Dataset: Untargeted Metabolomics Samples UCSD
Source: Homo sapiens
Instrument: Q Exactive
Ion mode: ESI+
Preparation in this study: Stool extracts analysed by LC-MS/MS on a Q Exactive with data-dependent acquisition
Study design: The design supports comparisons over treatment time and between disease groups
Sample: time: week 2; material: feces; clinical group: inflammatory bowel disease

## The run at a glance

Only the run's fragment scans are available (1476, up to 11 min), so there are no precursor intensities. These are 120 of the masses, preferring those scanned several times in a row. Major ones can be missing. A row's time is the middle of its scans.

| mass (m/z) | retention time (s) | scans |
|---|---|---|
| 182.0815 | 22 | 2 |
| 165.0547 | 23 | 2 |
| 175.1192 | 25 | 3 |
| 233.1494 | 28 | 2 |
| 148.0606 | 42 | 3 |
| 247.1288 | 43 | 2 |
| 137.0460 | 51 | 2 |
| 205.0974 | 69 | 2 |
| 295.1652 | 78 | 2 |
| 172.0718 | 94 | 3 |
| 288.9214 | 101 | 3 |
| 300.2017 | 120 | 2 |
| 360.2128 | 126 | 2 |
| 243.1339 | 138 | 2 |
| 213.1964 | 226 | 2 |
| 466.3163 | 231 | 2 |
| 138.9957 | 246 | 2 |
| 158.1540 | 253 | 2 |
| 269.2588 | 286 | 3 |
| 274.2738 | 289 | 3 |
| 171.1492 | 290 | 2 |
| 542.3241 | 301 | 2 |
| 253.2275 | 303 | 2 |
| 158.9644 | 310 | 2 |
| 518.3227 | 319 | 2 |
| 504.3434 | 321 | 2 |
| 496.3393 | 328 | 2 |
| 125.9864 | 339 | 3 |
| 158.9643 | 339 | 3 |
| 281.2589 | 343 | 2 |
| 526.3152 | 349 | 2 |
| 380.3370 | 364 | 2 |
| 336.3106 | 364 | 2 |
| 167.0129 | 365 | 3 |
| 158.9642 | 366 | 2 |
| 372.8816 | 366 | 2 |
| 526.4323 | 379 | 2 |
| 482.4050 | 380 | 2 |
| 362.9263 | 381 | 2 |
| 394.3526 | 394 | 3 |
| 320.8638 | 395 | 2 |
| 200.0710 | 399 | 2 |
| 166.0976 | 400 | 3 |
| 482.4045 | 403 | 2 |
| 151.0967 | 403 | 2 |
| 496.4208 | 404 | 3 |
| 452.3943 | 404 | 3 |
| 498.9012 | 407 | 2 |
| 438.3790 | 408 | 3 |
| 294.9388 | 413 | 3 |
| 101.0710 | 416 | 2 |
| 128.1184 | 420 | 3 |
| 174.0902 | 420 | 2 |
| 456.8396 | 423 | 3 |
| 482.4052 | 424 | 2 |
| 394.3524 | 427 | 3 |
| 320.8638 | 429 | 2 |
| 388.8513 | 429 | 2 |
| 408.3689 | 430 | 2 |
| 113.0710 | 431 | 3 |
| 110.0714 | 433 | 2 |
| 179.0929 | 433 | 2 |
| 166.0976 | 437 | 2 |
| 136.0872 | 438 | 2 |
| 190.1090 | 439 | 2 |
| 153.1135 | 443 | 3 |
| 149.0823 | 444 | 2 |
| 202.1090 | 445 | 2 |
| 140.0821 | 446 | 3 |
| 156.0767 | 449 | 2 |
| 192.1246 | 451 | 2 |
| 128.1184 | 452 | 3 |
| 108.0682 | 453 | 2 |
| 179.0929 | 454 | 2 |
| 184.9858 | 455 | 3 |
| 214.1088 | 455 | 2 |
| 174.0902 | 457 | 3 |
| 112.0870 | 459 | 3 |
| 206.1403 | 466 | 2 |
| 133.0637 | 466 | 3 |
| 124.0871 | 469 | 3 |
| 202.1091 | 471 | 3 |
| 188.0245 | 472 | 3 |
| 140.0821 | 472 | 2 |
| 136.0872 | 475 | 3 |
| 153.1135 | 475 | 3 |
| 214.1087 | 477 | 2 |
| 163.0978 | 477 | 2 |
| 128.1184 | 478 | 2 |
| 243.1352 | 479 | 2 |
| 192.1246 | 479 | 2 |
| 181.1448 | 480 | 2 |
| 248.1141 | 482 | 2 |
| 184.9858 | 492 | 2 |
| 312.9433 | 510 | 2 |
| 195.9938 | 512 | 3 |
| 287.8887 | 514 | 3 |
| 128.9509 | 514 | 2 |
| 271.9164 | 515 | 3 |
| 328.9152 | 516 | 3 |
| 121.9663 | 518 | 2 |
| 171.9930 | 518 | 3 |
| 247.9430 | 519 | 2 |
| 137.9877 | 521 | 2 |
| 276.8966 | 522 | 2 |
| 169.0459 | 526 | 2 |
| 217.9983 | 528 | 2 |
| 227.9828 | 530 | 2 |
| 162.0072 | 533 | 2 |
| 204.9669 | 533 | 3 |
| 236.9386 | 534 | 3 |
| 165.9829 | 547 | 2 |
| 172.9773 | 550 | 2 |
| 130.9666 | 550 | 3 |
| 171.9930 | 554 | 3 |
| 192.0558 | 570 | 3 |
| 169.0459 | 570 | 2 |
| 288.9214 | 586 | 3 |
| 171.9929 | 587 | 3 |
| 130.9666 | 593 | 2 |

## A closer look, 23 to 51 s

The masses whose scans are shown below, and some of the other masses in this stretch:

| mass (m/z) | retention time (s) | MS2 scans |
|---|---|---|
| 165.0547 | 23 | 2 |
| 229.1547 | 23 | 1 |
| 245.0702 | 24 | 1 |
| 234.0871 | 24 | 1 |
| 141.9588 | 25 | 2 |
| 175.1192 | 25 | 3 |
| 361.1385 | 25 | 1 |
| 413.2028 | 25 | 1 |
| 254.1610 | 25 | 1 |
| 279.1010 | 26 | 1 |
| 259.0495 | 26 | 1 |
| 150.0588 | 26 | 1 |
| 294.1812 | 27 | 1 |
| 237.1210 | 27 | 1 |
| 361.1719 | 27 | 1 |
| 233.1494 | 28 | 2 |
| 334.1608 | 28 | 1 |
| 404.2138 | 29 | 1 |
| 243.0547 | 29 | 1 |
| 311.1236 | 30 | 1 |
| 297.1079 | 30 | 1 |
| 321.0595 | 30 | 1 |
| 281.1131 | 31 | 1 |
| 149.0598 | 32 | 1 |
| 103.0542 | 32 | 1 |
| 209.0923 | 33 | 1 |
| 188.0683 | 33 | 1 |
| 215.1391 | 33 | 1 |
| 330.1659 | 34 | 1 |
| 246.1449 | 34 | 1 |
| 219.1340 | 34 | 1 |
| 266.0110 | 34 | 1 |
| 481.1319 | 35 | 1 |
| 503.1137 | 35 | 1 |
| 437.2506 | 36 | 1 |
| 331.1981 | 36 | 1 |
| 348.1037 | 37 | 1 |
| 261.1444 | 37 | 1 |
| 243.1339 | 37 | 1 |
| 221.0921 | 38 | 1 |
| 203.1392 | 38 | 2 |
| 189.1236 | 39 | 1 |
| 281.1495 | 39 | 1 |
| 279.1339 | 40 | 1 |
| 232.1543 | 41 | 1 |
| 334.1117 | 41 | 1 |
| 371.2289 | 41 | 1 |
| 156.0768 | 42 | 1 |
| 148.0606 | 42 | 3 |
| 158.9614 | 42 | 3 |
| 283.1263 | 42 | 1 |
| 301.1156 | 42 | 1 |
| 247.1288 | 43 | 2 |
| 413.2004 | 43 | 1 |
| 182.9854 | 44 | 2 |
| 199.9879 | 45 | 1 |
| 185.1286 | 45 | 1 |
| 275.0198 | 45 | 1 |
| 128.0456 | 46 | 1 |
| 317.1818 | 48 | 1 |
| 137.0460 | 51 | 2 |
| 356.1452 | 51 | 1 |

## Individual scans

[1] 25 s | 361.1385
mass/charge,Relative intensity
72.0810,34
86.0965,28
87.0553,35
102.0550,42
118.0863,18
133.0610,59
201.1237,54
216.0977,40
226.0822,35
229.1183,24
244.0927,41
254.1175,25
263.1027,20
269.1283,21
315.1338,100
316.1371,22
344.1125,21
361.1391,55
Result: Neutral losses: NH3 to 344.1125, CH2O2 to 315.1338. Low-mass fragments fit 118.0863 C5H12NO2+, 102.0550 C4H8NO2+, 87.0553 C3H7N2O+, 86.0965 C5H12N+, 72.0810 C4H10N+. Possible markers: 86.0965 (leucine or isoleucine immonium). Formula candidates: C17H18N6NaO2+, score 0.10.

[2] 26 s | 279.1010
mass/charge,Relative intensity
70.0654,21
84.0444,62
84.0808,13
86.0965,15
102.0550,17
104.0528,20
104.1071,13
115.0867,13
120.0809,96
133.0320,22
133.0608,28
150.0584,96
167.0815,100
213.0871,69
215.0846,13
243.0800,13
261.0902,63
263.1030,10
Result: Tentatively Glu-Met, CSCCC(NC(=O)C(N)CCC(=O)O)C(=O)O or a related isomer (C10H18N2O5S, [M+H]+). Confidence 0.55. Class: Carboxylic acids and derivatives.
Fragment ions: 261.0902 = C10H17N2O4S+ (loss of H2O); 243.0800 = C10H15N2O3S+ (loss of 2 H2O); 215.0846 = C9H15N2O2S+ (loss of CH2O2 + H2O); 213.0871 = C9H13N2O4+; 167.0815 = C8H11N2O2+; 150.0584 = C5H12NO2S+ (loss of C5H7NO3); 133.0608 = C4H9N2O3+ (loss of C6H10O2S); 133.0320 = C5H9O2S+ (loss of C5H10N2O3); 120.0809 = C8H10N+; 115.0867 = C5H11N2O+ (loss of C5H8O4S); 104.1071 = C5H14NO+ (loss of C5H5NO4S); 104.0528 = C4H10NS+ (loss of C6H9NO5); 102.0550 = C4H8NO2+ (loss of C6H11NO3S); 86.0965 = C5H12N+ (loss of C5H7NO5S); 84.0808 = C5H10N+ (loss of C5H9NO5S); 84.0444 = C4H6NO+ (loss of C6H13NO4S); 70.0654 = C4H8N+

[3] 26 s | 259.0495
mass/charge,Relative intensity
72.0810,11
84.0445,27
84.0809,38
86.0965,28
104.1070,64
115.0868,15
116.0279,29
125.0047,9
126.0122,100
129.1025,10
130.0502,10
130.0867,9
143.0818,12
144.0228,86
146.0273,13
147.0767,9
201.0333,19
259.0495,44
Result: Tentative composition C8H11N4O4S+. The call may need more than this one scan. Confidence 0.67.
Fragment ions: 259.0495 = precursor; 201.0333 = C7H9N2O3S+ (loss of CH2N2O); 144.0228 = C4H6N3OS+ (loss of C4H5NO3); 143.0818 = C6H11N2O2+ (loss of C2N2O2S); 130.0502 = C5H8NO3+ (loss of C3H3N3OS); 126.0122 = C4H4N3S+ (loss of C4H7NO4); 116.0279 = C3H6N3S+ (loss of C5H5NO4); 115.0868 = C5H11N2O+ (loss of C3N2O3S); 84.0809 = C5H10N+ (loss of C3HN3O4S); 84.0445 = C4H6NO+ (loss of C4H5N3O3S)
Possible structures for C8H10N4O4S [M+H]+ (probability): CON=C(C(=O)NCC(=O)O)c1csc(N)n1 (in silico) 0.13; Nc1nc(C(C=O)=NOCC(N)C(=O)O)cs1 0.03; other 0.84

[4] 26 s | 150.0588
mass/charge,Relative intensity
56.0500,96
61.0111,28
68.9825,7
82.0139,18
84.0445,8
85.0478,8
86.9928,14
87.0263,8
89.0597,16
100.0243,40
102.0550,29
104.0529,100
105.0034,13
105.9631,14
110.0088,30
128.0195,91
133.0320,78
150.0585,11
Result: [M+H]+ of C5H11NO2S, probably Methionine, CSCCC(N)C(=O)O. Confidence 0.77. Class: Carboxylic acids and derivatives.
Fragment ions: 150.0585 = precursor; 133.0320 = C5H9O2S+ (loss of NH3); 104.0529 = C4H10NS+ (loss of CH2O2); 102.0550 = C4H8NO2+ (loss of CH4S); 89.0597 = C4H9O2+ (loss of CH3NS); 87.0263 = C4H7S+ (loss of CH5NO2); 84.0445 = C4H6NO+; 61.0111 = C2H5S+ (loss of C3H7NO2); 56.0500 = C3H6N+ (loss of C2H6O2S)
Possible structures for C5H11NO2S [M+H]+ (probability): Methionine, CSCCC(N)C(=O)O 0.77; other 0.23

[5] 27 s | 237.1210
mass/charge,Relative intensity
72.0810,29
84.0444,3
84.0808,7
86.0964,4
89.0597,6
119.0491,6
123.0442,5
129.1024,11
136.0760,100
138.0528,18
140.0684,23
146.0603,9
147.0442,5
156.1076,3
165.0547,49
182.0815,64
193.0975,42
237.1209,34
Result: Likely formula C10H18N2O3 ([M+Na]+, ion C10H18N2NaO3+). Confidence 0.88. Class: Carboxylic acids and derivatives. Another ion of the same compound would help confirm this.
Fragment ions: 237.1209 = precursor; 182.0815 = C9H12NO3+; 146.0603 = C9H8NO+; 140.0684 = C5H11NNaO2+ (loss of C5H7NO); 138.0528 = C5H9NNaO2+ (loss of C5H9NO); 136.0760 = C8H10NO+; 129.1024 = C6H13N2O+ (loss of C4H5NaO2); 123.0442 = C7H7O2+; 119.0491 = C8H7O+; 89.0597 = C4H9O2+ (loss of C6H9N2NaO); 86.0964 = C5H12N+ (loss of C5H6NNaO3); 84.0808 = C5H10N+ (loss of C5H8NNaO3); 72.0810 = C4H10N+ (loss of C6H8NNaO3)

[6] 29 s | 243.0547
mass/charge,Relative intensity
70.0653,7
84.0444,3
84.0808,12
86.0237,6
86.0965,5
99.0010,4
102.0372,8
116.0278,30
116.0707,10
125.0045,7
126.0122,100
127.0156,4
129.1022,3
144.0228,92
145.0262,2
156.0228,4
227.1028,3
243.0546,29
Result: Tentatively CON=C(C(=O)NCC=O)c1csc(N)n1 (C8H10N4O3S, [M+H]+). Confidence 0.59. Class: Azoles.
Fragment ions: 243.0546 = precursor; 156.0228 = C5H6N3OS+ (loss of C3H5NO2); 144.0228 = C4H6N3OS+ (loss of C4H5NO2); 126.0122 = C4H4N3S+ (loss of C4H7NO3); 116.0707 = C5H10NO2+ (loss of C3HN3OS); 116.0278 = C3H6N3S+ (loss of C5H5NO3); 102.0372 = C4H8NS+ (loss of C4H3N3O3); 99.0010 = C3H3N2S+ (loss of C5H8N2O3); 86.0237 = C3H4NO2+ (loss of C5H7N3OS); 84.0808 = C5H10N+ (loss of C3HN3O3S); 70.0653 = C4H8N+ (loss of C4H3N3O3S)
Possible structures for C8H10N4O3S [M+H]+ (probability): CON=C(C(=O)NCC=O)c1csc(N)n1 0.59; other 0.41

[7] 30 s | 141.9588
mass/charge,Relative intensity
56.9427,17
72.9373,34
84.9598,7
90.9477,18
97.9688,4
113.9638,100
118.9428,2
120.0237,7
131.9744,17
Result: Reads as inorganic or metal-containing ion. Confidence 0.80.

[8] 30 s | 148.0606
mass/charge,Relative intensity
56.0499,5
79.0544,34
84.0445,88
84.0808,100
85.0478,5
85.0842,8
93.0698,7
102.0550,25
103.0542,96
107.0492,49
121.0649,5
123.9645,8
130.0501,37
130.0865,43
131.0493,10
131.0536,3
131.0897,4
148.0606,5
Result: The ion is C5H10NO4+.

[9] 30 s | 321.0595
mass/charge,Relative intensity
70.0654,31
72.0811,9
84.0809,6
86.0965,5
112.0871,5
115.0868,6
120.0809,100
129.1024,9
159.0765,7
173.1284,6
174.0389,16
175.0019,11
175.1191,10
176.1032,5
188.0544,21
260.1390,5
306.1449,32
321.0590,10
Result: Neutral losses: C6H10O4 to 175.0019. Low-mass fragments fit 159.0765 C6H11N2O3+, 129.1024 C6H13N2O+, 120.0809 C8H10N+, 115.0868 C5H11N2O+, 112.0871 C5H10N3+, 84.0809 C5H10N+, 72.0811 C4H10N+, 70.0654 C4H8N+. Possible markers: 120.0809 (phenylalanine immonium), 70.0654 (proline immonium).

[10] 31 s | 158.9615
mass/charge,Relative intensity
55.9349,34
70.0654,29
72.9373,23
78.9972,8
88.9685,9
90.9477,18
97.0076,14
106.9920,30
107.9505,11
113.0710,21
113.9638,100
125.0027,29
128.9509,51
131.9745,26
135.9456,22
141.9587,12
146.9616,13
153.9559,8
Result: Reads as salt cluster ion. Confidence 0.80.

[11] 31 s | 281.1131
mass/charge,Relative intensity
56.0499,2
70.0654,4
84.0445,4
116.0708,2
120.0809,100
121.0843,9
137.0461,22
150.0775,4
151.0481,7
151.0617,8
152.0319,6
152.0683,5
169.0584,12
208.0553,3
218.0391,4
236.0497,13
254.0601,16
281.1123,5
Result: Tentatively H-phe-asp-oh, NC(Cc1ccccc1)C(=O)NC(CC(=O)O)C(=O)O or a related isomer (C13H16N2O5, [M+H]+). Confidence 0.51. Class: Carboxylic acids and derivatives.
Fragment ions: 281.1123 = precursor; 120.0809 = C8H10N+ (loss of C5H7NO5)

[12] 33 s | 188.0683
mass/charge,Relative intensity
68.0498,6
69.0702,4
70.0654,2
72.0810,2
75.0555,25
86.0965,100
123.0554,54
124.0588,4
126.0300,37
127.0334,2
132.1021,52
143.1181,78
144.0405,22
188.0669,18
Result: Low-mass fragments fit 123.0554 C6H7N2O+, 75.0555 C2H7N2O+, 68.0498 C4H6N+.

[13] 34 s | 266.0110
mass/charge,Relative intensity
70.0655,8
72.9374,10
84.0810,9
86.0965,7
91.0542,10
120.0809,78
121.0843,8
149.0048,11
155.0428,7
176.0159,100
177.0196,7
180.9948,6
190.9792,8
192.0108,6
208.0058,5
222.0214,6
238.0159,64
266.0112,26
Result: Likely iron adduct ion: FeC10H12NO4+. Confidence 0.74.

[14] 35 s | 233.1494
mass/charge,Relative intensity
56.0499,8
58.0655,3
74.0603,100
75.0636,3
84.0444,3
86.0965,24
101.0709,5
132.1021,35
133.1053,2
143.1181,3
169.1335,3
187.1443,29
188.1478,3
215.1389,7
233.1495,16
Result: Likely formula C10H20N2O4 ([M+H]+, ion C10H21N2O4+). Confidence 0.99. Class: Carboxylic acids and derivatives.
Fragment ions: 233.1495 = precursor; 215.1389 = C10H19N2O3+ (loss of H2O); 187.1443 = C9H19N2O2+ (loss of CH2O2); 132.1021 = C6H14NO2+ (loss of C4H7NO2); 101.0709 = C4H9N2O+ (loss of C6H12O3); 86.0965 = C5H12N+ (loss of C5H9NO4); 74.0603 = C3H8NO+ (loss of C7H13NO3); 56.0499 = C3H6N+ (loss of C7H15NO4)

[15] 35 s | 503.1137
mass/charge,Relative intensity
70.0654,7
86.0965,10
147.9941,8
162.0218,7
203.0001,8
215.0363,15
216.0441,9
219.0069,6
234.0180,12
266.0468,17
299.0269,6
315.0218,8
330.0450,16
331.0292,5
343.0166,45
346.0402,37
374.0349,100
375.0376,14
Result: [M+Na]+ of C19H24N6O5S2, probably Cefepime, CON=C(C(=O)NC1C(=O)N2C(C(=O)[O-])=C(C[N+]3(C)CCCC3)CSC12)c1csc(N)n1. Confidence 0.80.
Fragment ions: 374.0349 = C13H13N5NaO3S2+ (loss of C6H11NO2); 346.0402 = C12H13N5NaO2S2+ (loss of C7H11NO3); 343.0166 = C11H11N4O5S2+ (loss of C8H13N2Na); 331.0292 = C12H12N4NaO2S2+ (loss of C7H12N2O3); 315.0218 = C10H11N4O4S2+ (loss of C9H13N2NaO); 162.0218 = C5H8NO3S+; 147.9941 = C4H3N3NaS+; 86.0965 = C5H12N+; 70.0654 = C4H8N+ pyrrolinium (proline/pyrrolidine immonium)
Possible structures for C19H24N6O5S2 [M+Na]+ (probability): Cefepime, CON=C(C(=O)NC1C(=O)N2C(C(=O)[O-])=C(C[N+]3(C)CCCC3)CSC12)c1csc(N)n1 0.80; other 0.20

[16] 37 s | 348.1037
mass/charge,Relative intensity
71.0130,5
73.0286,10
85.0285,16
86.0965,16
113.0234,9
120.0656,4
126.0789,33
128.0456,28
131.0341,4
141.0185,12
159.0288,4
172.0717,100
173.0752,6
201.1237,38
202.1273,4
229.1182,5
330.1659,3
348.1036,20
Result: Likely Cc1ncc([N+](=O)[O-])n1CCOC1OC(C(=O)O)C(O)C(O)C1O or a close isomer (C12H17N3O9, [M+H]+). Confidence 0.76. Class: Organooxygen compounds.
Fragment ions: 348.1036 = precursor; 229.1182 = C10H17N2O4+ (loss of C2HNO5); 201.1237 = C9H17N2O3+ (loss of C3HNO6); 172.0717 = C6H10N3O3+ (loss of C6H8O6); 159.0288 = C6H7O5+ (loss of C6H11N3O4); 141.0185 = C6H5O4+; 131.0341 = C5H7O4+; 128.0456 = C4H6N3O2+; 120.0656 = C4H10NO3+; 113.0234 = C5H5O3+; 86.0965 = C5H12N+; 85.0285 = C4H5O2+; 73.0286 = C3H5O2+; 71.0130 = C3H3O2+

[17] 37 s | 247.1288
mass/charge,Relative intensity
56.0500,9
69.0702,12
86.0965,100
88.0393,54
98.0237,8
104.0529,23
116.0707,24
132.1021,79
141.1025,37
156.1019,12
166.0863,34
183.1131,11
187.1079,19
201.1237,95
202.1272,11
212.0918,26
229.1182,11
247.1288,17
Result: Likely formula C10H18N2O5 ([M+H]+, ion C10H19N2O5+). Confidence 0.97. Class: Carboxylic acids and derivatives.
Fragment ions: 247.1288 = precursor; 229.1182 = C10H17N2O4+ (loss of H2O); 212.0918 = C10H14NO4+ (loss of H2O + NH3); 201.1237 = C9H17N2O3+ (loss of CH2O2); 187.1079 = C8H15N2O3+ (loss of C2H4O2); 183.1131 = C9H15N2O2+ (loss of CH2O2 + H2O); 166.0863 = C9H12NO2+; 156.1019 = C8H14NO2+ (loss of C2H5NO3); 141.1025 = C7H13N2O+ (loss of C3H6O4); 132.1021 = C6H14NO2+ (loss of C4H5NO3); 116.0707 = C5H10NO2+ (loss of C5H9NO3); 98.0237 = C4H4NO2+ (loss of C6H15NO3); 88.0393 = C3H6NO2+ (loss of C7H13NO3); 86.0965 = C5H12N+ (loss of C5H7NO5); 69.0702 = C5H9+ (loss of C5H10N2O5); 56.0500 = C3H6N+ (loss of C7H13NO5)

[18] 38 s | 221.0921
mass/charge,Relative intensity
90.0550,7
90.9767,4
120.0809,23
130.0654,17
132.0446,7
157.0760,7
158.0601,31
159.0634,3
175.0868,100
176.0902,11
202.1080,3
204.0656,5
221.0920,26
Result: Tentatively Oxindolylalanine, NC(CC1C(=O)Nc2ccccc21)C(=O)O (C11H12N2O3, [M+H]+). Confidence 0.52.
Fragment ions: 221.0920 = precursor; 204.0656 = C11H10NO3+ (loss of NH3); 175.0868 = C10H11N2O+ (loss of CH2O2); 158.0601 = C10H8NO+ (loss of CH5NO2); 157.0760 = C10H9N2+ (loss of CH2O2 + H2O); 132.0446 = C8H6NO+ (loss of C3H7NO2); 130.0654 = C9H8N+ (loss of C2H5NO3); 120.0809 = C8H10N+ (loss of C3H3NO3); 90.0550 = C3H8NO2+ (loss of C8H5NO)
Possible structures for C11H12N2O3 [M+H]+ (probability): Oxindolylalanine, NC(CC1C(=O)Nc2ccccc21)C(=O)O 0.52; 2-(3-amino-2-oxo-3,4-dihydro-1H-quinolin-4-yl)acetic acid, NC1C(=O)Nc2ccccc2C1CC(=O)O 0.04; other 0.44

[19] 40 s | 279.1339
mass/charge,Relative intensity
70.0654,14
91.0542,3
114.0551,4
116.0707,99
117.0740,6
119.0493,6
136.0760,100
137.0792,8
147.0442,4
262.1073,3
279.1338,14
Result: tyrosyl-proline, C14H18N2O4, [M+H]+, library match (level 2). SMILES NC(Cc1ccc(O)cc1)C(=O)N1CCCC1C(=O)O. Compound class: Organic acids and derivatives / Carboxylic acids and derivatives.
Fragment ions: 279.1338 = precursor; 262.1073 = C14H16NO4+ (loss of NH3); 147.0442 = C9H7O2+ (loss of C5H12N2O2); 136.0760 = C8H10NO+ tyrosine immonium; 119.0493 = C8H7O+ (loss of C6H12N2O3); 116.0707 = C5H10NO2+ (*N1CCCC1C(=O)O); 114.0551 = C5H8NO2+ (*N1CCCC1C(=O)O); 91.0542 = C7H7+ benzyl/tropylium; 70.0654 = C4H8N+ pyrrolinium (proline/pyrrolidine immonium)

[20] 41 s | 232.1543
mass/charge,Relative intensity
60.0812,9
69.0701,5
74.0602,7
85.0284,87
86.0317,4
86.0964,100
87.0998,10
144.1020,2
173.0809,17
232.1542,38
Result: Fragments are those of a acylcarnitine. Mass fits CAR 4:0, C11H21NO4, as [M+H]+. Branching and the place of the chain on the backbone are not determined.
Fragment ions: 232.1542 = precursor; 173.0809 = C8H13O4+ (loss of C3H9N); 86.0964 = C5H12N+ (loss of C6H10O4); 85.0284 = C4H5O2+ (loss of C7H17NO2); 74.0602 = C3H8NO+ (loss of C8H14O3); 69.0701 = C5H9+ (loss of C6H13NO4); 60.0812 = C3H10N+ (loss of C8H12O4)

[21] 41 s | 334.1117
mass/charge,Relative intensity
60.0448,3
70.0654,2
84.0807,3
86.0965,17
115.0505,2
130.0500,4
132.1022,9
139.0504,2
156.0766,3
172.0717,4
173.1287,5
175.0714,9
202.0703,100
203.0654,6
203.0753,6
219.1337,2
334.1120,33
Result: Tentatively N2,N2-Dimethylguanosine, CN(C)c1nc2c(ncn2C2OC(CO)C(O)C2O)c(=O)[nH]1 or a related isomer (C12H17N5O5, [M+Na]+). A better scan would help confirm this. Confidence 0.51.
Fragment ions: 334.1120 = precursor; 202.0703 = C7H9N5NaO+ (loss of C5H8O4); 175.0714 = C6H11N2O4+ (loss of C6H6N3NaO); 132.1022 = C6H14NO2+; 86.0965 = C5H12N+
Possible structures for C12H17N5O5 [M+Na]+ (probability): N2,N2-Dimethylguanosine, CN(C)c1nc2c(ncn2C2OC(CO)C(O)C2O)c(=O)[nH]1 0.28; other 0.72

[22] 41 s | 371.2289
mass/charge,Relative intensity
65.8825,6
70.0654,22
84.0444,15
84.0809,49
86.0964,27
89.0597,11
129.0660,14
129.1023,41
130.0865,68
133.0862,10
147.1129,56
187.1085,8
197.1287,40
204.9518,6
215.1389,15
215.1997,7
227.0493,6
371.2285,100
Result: The ion is C17H31N4O5+. Confidence 1.00. Class: Polypeptides.
Fragment ions: 371.2285 = precursor; 215.1389 = C10H19N2O3+ (loss of C7H12N2O2); 197.1287 = C10H17N2O2+ (loss of C7H14N2O3); 187.1085 = C8H15N2O3+ (loss of C9H16N2O2); 147.1129 = C6H15N2O2+; 130.0865 = C6H12NO2+; 129.1023 = C6H13N2O+; 129.0660 = C5H9N2O2+; 86.0964 = C5H12N+; 84.0809 = C5H10N+; 84.0444 = C4H6NO+; 70.0654 = C4H8N+
Possible structures (probability): Pyroglutamylisoleucyllysine, CCC(C)C(NC(=O)C1CCC(=O)N1)C(=O)NC(CCCCN)C(=O)O as [M+H]+ 0.22; PyroGlu-Leu-Lys, CC(C)CC(NC(=O)C1CCC(=O)N1)C(=O)NC(CCCCN)C(=O)O as [M+H]+ 0.07; glutamylisoleucyllysine, CCC(C)C(NC(=O)C(N)CCC(=O)O)C(=O)NC(CCCCN)C(=O)O as [M+H-H2O]+ 0.04; glutamylleucyllysine, CC(C)CC(NC(=O)C(N)CCC(=O)O)C(=O)NC(CCCCN)C(=O)O as [M+H-H2O]+ 0.04; other 0.63

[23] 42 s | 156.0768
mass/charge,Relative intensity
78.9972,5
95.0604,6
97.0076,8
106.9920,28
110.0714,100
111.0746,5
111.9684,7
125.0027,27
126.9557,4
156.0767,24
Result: [M+H]+ of C6H9N3O2: histidine, NC(Cc1c[nH]cn1)C(=O)O. Confidence 0.94. Class: Carboxylic acids and derivatives.
Fragment ions: 156.0767 = precursor; 110.0714 = C5H8N3+ histidine immonium; 95.0604 = C5H7N2+ (loss of CH3NO2)
Possible structures for C6H9N3O2 [M+H]+ (probability): histidine, NC(Cc1c[nH]cn1)C(=O)O 0.94; other 0.06

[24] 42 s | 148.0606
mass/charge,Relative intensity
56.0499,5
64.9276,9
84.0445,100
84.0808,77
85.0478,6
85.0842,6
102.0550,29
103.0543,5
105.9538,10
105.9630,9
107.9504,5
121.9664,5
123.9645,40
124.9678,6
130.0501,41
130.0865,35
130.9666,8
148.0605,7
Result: [M+H]+ of C5H9NO4, probably glutamic acid, NC(CCC(=O)O)C(=O)O. Confidence 0.80.
Fragment ions: 148.0605 = precursor; 130.0501 = C5H8NO3+ (loss of H2O); 102.0550 = C4H8NO2+ (loss of CH2O2); 84.0445 = C4H6NO+ (loss of CH2O2 + H2O); 56.0499 = C3H6N+ (loss of C2H4O4)
Possible structures for C5H9NO4 [M+H]+ (probability): glutamic acid, NC(CCC(=O)O)C(=O)O 0.80; other 0.20

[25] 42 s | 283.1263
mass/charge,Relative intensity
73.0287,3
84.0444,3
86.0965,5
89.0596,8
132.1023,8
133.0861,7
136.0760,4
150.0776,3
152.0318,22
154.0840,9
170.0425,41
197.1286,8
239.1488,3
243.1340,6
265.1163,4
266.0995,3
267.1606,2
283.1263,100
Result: Likely formula C11H20N2O5 ([M+Na]+, ion C11H20N2NaO5+). Confidence 0.99. Class: Carboxylic acids and derivatives.
Fragment ions: 283.1263 = precursor; 266.0995 = C11H17NNaO5+ (loss of NH3); 265.1163 = C11H18N2NaO4+ (loss of H2O); 243.1340 = C11H19N2O4+ (loss of HNaO); 197.1286 = C10H17N2O2+ (loss of CH3NaO3); 170.0425 = C5H9NNaO4+ (loss of C6H11NO); 154.0840 = C6H13NNaO2+ (loss of C5H7NO3); 152.0318 = C5H7NNaO3+ (loss of C6H13NO2); 136.0760 = C8H10NO+; 133.0861 = C6H13O3+ (loss of C5H7N2NaO2); 132.1023 = C6H14NO2+ (loss of C5H6NNaO3); 89.0596 = C4H9O2+ (loss of C7H11N2NaO3); 86.0965 = C5H12N+ (loss of C6H8NNaO5); 84.0444 = C4H6NO+ (loss of C7H14NNaO4); 73.0287 = C3H5O2+

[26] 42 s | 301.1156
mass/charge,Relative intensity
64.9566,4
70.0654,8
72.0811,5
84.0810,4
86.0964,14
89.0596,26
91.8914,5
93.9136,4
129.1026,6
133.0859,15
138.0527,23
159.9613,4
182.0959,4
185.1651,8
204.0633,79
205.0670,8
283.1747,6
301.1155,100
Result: Elutes with scan 19, and the two masses fit one molecule, C14H18N2O4, as [M+H]+ there and [M+Na]+ here. So this ion is probably C14H18N2NaO4+.
Fragment ions: 301.1155 = precursor; 204.0633 = C9H11NNaO3+ (loss of C5H7NO); 182.0959 = C13H12N+; 138.0527 = C5H9NNaO2+ (loss of C9H9NO2); 129.1026 = C6H13N2O+ (loss of C8H5NaO3); 86.0964 = C5H12N+; 84.0810 = C5H10N+; 72.0811 = C4H10N+; 70.0654 = C4H8N+
Possible structures for C14H18N2O4 [M+Na]+ (probability): prolyltyrosine, O=C(O)C(Cc1ccc(O)cc1)NC(=O)C1CCCN1 0.21; tyrosyl-proline, NC(Cc1ccc(O)cc1)C(=O)N1CCCC1C(=O)O 0.05; other 0.74

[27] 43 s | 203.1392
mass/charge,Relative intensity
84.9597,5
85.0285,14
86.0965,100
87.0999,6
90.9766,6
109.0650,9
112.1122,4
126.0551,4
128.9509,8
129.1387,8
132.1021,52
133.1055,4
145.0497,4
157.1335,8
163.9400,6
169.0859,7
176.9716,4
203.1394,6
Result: Tentatively Ala-Leu, CC(C)CC(NC(=O)C(C)N)C(=O)O or a related isomer (C9H18N2O3, [M+H]+). Confidence 0.63. Class: Carboxylic acids and derivatives.
Fragment ions: 203.1394 = precursor; 157.1335 = C8H17N2O+ (loss of CH2O2); 132.1021 = C6H14NO2+ (loss of C3H5NO); 129.1387 = C7H17N2+ (loss of C2H2O3); 126.0551 = C6H8NO2+; 109.0650 = C7H9O+; 86.0965 = C5H12N+ (loss of C4H7NO3); 85.0285 = C4H5O2+ (loss of C5H14N2O)

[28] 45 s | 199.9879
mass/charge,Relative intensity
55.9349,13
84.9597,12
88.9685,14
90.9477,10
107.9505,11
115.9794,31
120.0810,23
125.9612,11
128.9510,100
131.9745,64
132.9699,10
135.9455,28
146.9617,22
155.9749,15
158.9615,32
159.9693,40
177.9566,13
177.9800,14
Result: Reads as inorganic or metal-containing ion. Confidence 0.80.

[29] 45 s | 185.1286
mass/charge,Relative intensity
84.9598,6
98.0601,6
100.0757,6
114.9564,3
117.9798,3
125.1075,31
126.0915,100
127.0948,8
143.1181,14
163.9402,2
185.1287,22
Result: Tentatively N-[3-(2-oxopyrrolidin-1-yl)propyl]acetamide, CC(=O)NCCCN1CCCC1=O (C9H16N2O2, [M+H]+). Confidence 0.51.
Fragment ions: 185.1287 = precursor; 143.1181 = C7H15N2O+ (loss of C2H2O); 126.0915 = C7H12NO+ (loss of C2H5NO); 125.1075 = C7H13N2+ (loss of C2H4O2); 100.0757 = C5H10NO+ (loss of C4H7NO); 98.0601 = C5H8NO+ (loss of C4H9NO)
Possible structures for C9H16N2O2 [M+H]+ (probability): N-[3-(2-oxopyrrolidin-1-yl)propyl]acetamide, CC(=O)NCCCN1CCCC1=O 0.51; other 0.49

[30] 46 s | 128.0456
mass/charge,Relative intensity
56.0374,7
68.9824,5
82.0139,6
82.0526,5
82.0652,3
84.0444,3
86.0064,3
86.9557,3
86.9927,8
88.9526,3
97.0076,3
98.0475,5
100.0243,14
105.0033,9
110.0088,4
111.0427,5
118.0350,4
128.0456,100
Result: Tentative composition C4H6N3O2+. May be an in-source fragment.

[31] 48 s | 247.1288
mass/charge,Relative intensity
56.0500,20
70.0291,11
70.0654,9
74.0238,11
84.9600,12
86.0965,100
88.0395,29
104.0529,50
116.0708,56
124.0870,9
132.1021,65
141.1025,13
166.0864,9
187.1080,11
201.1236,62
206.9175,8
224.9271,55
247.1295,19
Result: Tentatively Asp-Ile, CCC(C)C(NC(=O)C(N)CC(=O)O)C(=O)O or a related isomer (C10H18N2O5, [M+H]+). Confidence 0.60. Class: Carboxylic acids and derivatives.
Fragment ions: 247.1295 = precursor; 201.1236 = C9H17N2O3+ (loss of CH2O2); 187.1080 = C8H15N2O3+ (loss of C2H4O2); 166.0864 = C9H12NO2+; 141.1025 = C7H13N2O+ (loss of C3H6O4); 132.1021 = C6H14NO2+ (loss of C4H5NO3); 116.0708 = C5H10NO2+ (loss of C5H9NO3); 88.0395 = C3H6NO2+ (loss of C7H13NO3); 86.0965 = C5H12N+ (loss of C5H7NO5); 74.0238 = C2H4NO2+ (loss of C8H15NO3); 70.0654 = C4H8N+ (loss of C6H11NO5); 70.0291 = C3H4NO+ (loss of C7H15NO4); 56.0500 = C3H6N+ (loss of C7H13NO5)

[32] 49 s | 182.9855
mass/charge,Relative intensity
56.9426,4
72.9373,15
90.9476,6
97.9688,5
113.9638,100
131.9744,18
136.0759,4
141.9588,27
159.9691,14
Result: Reads as inorganic or metal-containing ion. Confidence 0.80.

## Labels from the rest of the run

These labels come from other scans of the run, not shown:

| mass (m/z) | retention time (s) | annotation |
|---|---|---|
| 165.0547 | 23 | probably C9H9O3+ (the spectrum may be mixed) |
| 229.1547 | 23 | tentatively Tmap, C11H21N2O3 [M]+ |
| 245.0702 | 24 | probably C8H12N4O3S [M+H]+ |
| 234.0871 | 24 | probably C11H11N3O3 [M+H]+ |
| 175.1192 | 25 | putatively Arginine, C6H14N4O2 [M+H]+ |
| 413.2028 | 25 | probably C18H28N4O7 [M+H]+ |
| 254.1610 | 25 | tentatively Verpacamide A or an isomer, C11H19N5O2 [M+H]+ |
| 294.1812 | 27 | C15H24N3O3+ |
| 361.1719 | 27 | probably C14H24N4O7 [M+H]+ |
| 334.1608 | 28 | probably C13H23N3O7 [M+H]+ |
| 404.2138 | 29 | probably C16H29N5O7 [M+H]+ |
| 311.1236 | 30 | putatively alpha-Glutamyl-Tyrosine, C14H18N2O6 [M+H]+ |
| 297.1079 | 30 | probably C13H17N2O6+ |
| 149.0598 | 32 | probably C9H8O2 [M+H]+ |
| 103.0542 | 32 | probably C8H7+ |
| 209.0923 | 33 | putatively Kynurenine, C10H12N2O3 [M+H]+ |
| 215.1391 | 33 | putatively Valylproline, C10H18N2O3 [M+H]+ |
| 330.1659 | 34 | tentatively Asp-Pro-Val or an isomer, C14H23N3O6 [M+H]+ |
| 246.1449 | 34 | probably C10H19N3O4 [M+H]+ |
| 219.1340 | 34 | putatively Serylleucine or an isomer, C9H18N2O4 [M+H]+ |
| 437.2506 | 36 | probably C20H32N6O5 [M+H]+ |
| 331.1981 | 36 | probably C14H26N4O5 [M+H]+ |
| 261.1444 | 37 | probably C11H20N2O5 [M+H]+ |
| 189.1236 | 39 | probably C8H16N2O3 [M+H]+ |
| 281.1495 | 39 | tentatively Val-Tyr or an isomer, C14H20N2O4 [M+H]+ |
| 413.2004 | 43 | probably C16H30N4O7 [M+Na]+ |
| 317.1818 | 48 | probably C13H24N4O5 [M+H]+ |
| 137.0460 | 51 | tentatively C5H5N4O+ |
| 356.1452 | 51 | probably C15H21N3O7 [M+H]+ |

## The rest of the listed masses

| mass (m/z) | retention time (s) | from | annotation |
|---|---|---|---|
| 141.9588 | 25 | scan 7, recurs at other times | probably an inorganic or metal-containing ion (perhaps background, or a peak's tail) |
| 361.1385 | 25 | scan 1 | unknown |
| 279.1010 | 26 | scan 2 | tentatively Glu-Met or an isomer, C10H18N2O5S [M+H]+ |
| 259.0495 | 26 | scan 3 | tentatively C8H11N4O4S+ |
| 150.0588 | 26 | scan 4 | likely Methionine, C5H11NO2S [M+H]+ |
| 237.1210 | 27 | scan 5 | probably C10H18N2O3 [M+Na]+ |
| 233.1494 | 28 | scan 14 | probably C10H20N2O4 [M+H]+ |
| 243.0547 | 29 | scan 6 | tentatively CON=C(C(=O)NCC=O)c1csc(N)n1, C8H10N4O3S [M+H]+ |
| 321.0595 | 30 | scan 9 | unknown |
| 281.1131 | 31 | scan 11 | tentatively H-phe-asp-oh or an isomer, C13H16N2O5 [M+H]+ |
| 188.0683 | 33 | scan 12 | unknown |
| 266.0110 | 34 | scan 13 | probably an iron adduct ion |
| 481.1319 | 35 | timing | probably [M+H]+ of the molecule that gives 503.1137 (likely Cefepime) |
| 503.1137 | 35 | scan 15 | likely Cefepime, C19H24N6O5S2 [M+Na]+ |
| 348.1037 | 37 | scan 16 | likely Cc1ncc([N+](=O)[O-])n1CCOC1OC(C(=O)O)C(O)C(O)C1O or an isomer, C12H17N3O9 [M+H]+ |
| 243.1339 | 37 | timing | probably [M+H-H2O]+ of the molecule that gives 283.1263 (C11H20N2O5) |
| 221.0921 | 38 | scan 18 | tentatively Oxindolylalanine, C11H12N2O3 [M+H]+ |
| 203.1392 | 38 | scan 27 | tentatively Ala-Leu or an isomer, C9H18N2O3 [M+H]+ |
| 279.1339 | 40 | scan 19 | putatively tyrosyl-proline, C14H18N2O4 [M+H]+ |
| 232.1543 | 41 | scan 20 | CAR 4:0, C11H21NO4 [M+H]+ |
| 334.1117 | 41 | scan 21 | tentatively N2,N2-Dimethylguanosine or an isomer, C12H17N5O5 [M+Na]+ |
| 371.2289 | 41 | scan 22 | C17H31N4O5+ |
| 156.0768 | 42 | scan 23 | histidine, C6H9N3O2 [M+H]+ |
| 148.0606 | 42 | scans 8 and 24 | likely glutamic acid, C5H9NO4 [M+H]+ |
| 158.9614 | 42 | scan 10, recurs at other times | probably a salt cluster ion (perhaps background, or a peak's tail) |
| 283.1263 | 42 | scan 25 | probably C11H20N2O5 [M+Na]+ |
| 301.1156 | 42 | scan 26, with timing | probably [M+Na]+ of the molecule that gives 279.1339 (putatively tyrosyl-proline) |
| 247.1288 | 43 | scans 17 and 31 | tentatively Asp-Ile or an isomer, C10H18N2O5 [M+H]+ |
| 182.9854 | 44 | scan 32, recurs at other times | probably an inorganic or metal-containing ion (perhaps background, or a peak's tail) |
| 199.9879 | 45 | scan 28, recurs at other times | probably an inorganic or metal-containing ion (perhaps background, or a peak's tail) |
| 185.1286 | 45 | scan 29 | tentatively N-[3-(2-oxopyrrolidin-1-yl)propyl]acetamide, C9H16N2O2 [M+H]+ |
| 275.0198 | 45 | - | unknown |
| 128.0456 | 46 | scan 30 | tentatively C4H6N3O2+ |

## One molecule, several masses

- At 35 s, 2 masses probably come from one molecule, likely Cefepime (C19H24N6O5S2): 503.1137 [M+Na]+ and 481.1319 [M+H]+.
- At 40 s, 2 masses probably come from one molecule, putatively tyrosyl-proline (C14H18N2O4): 279.1339 [M+H]+ and 301.1156 [M+Na]+.
- At 42 s, 2 masses probably come from one molecule, C11H20N2O5: 283.1263 [M+Na]+ and 243.1339 [M+H-H2O]+.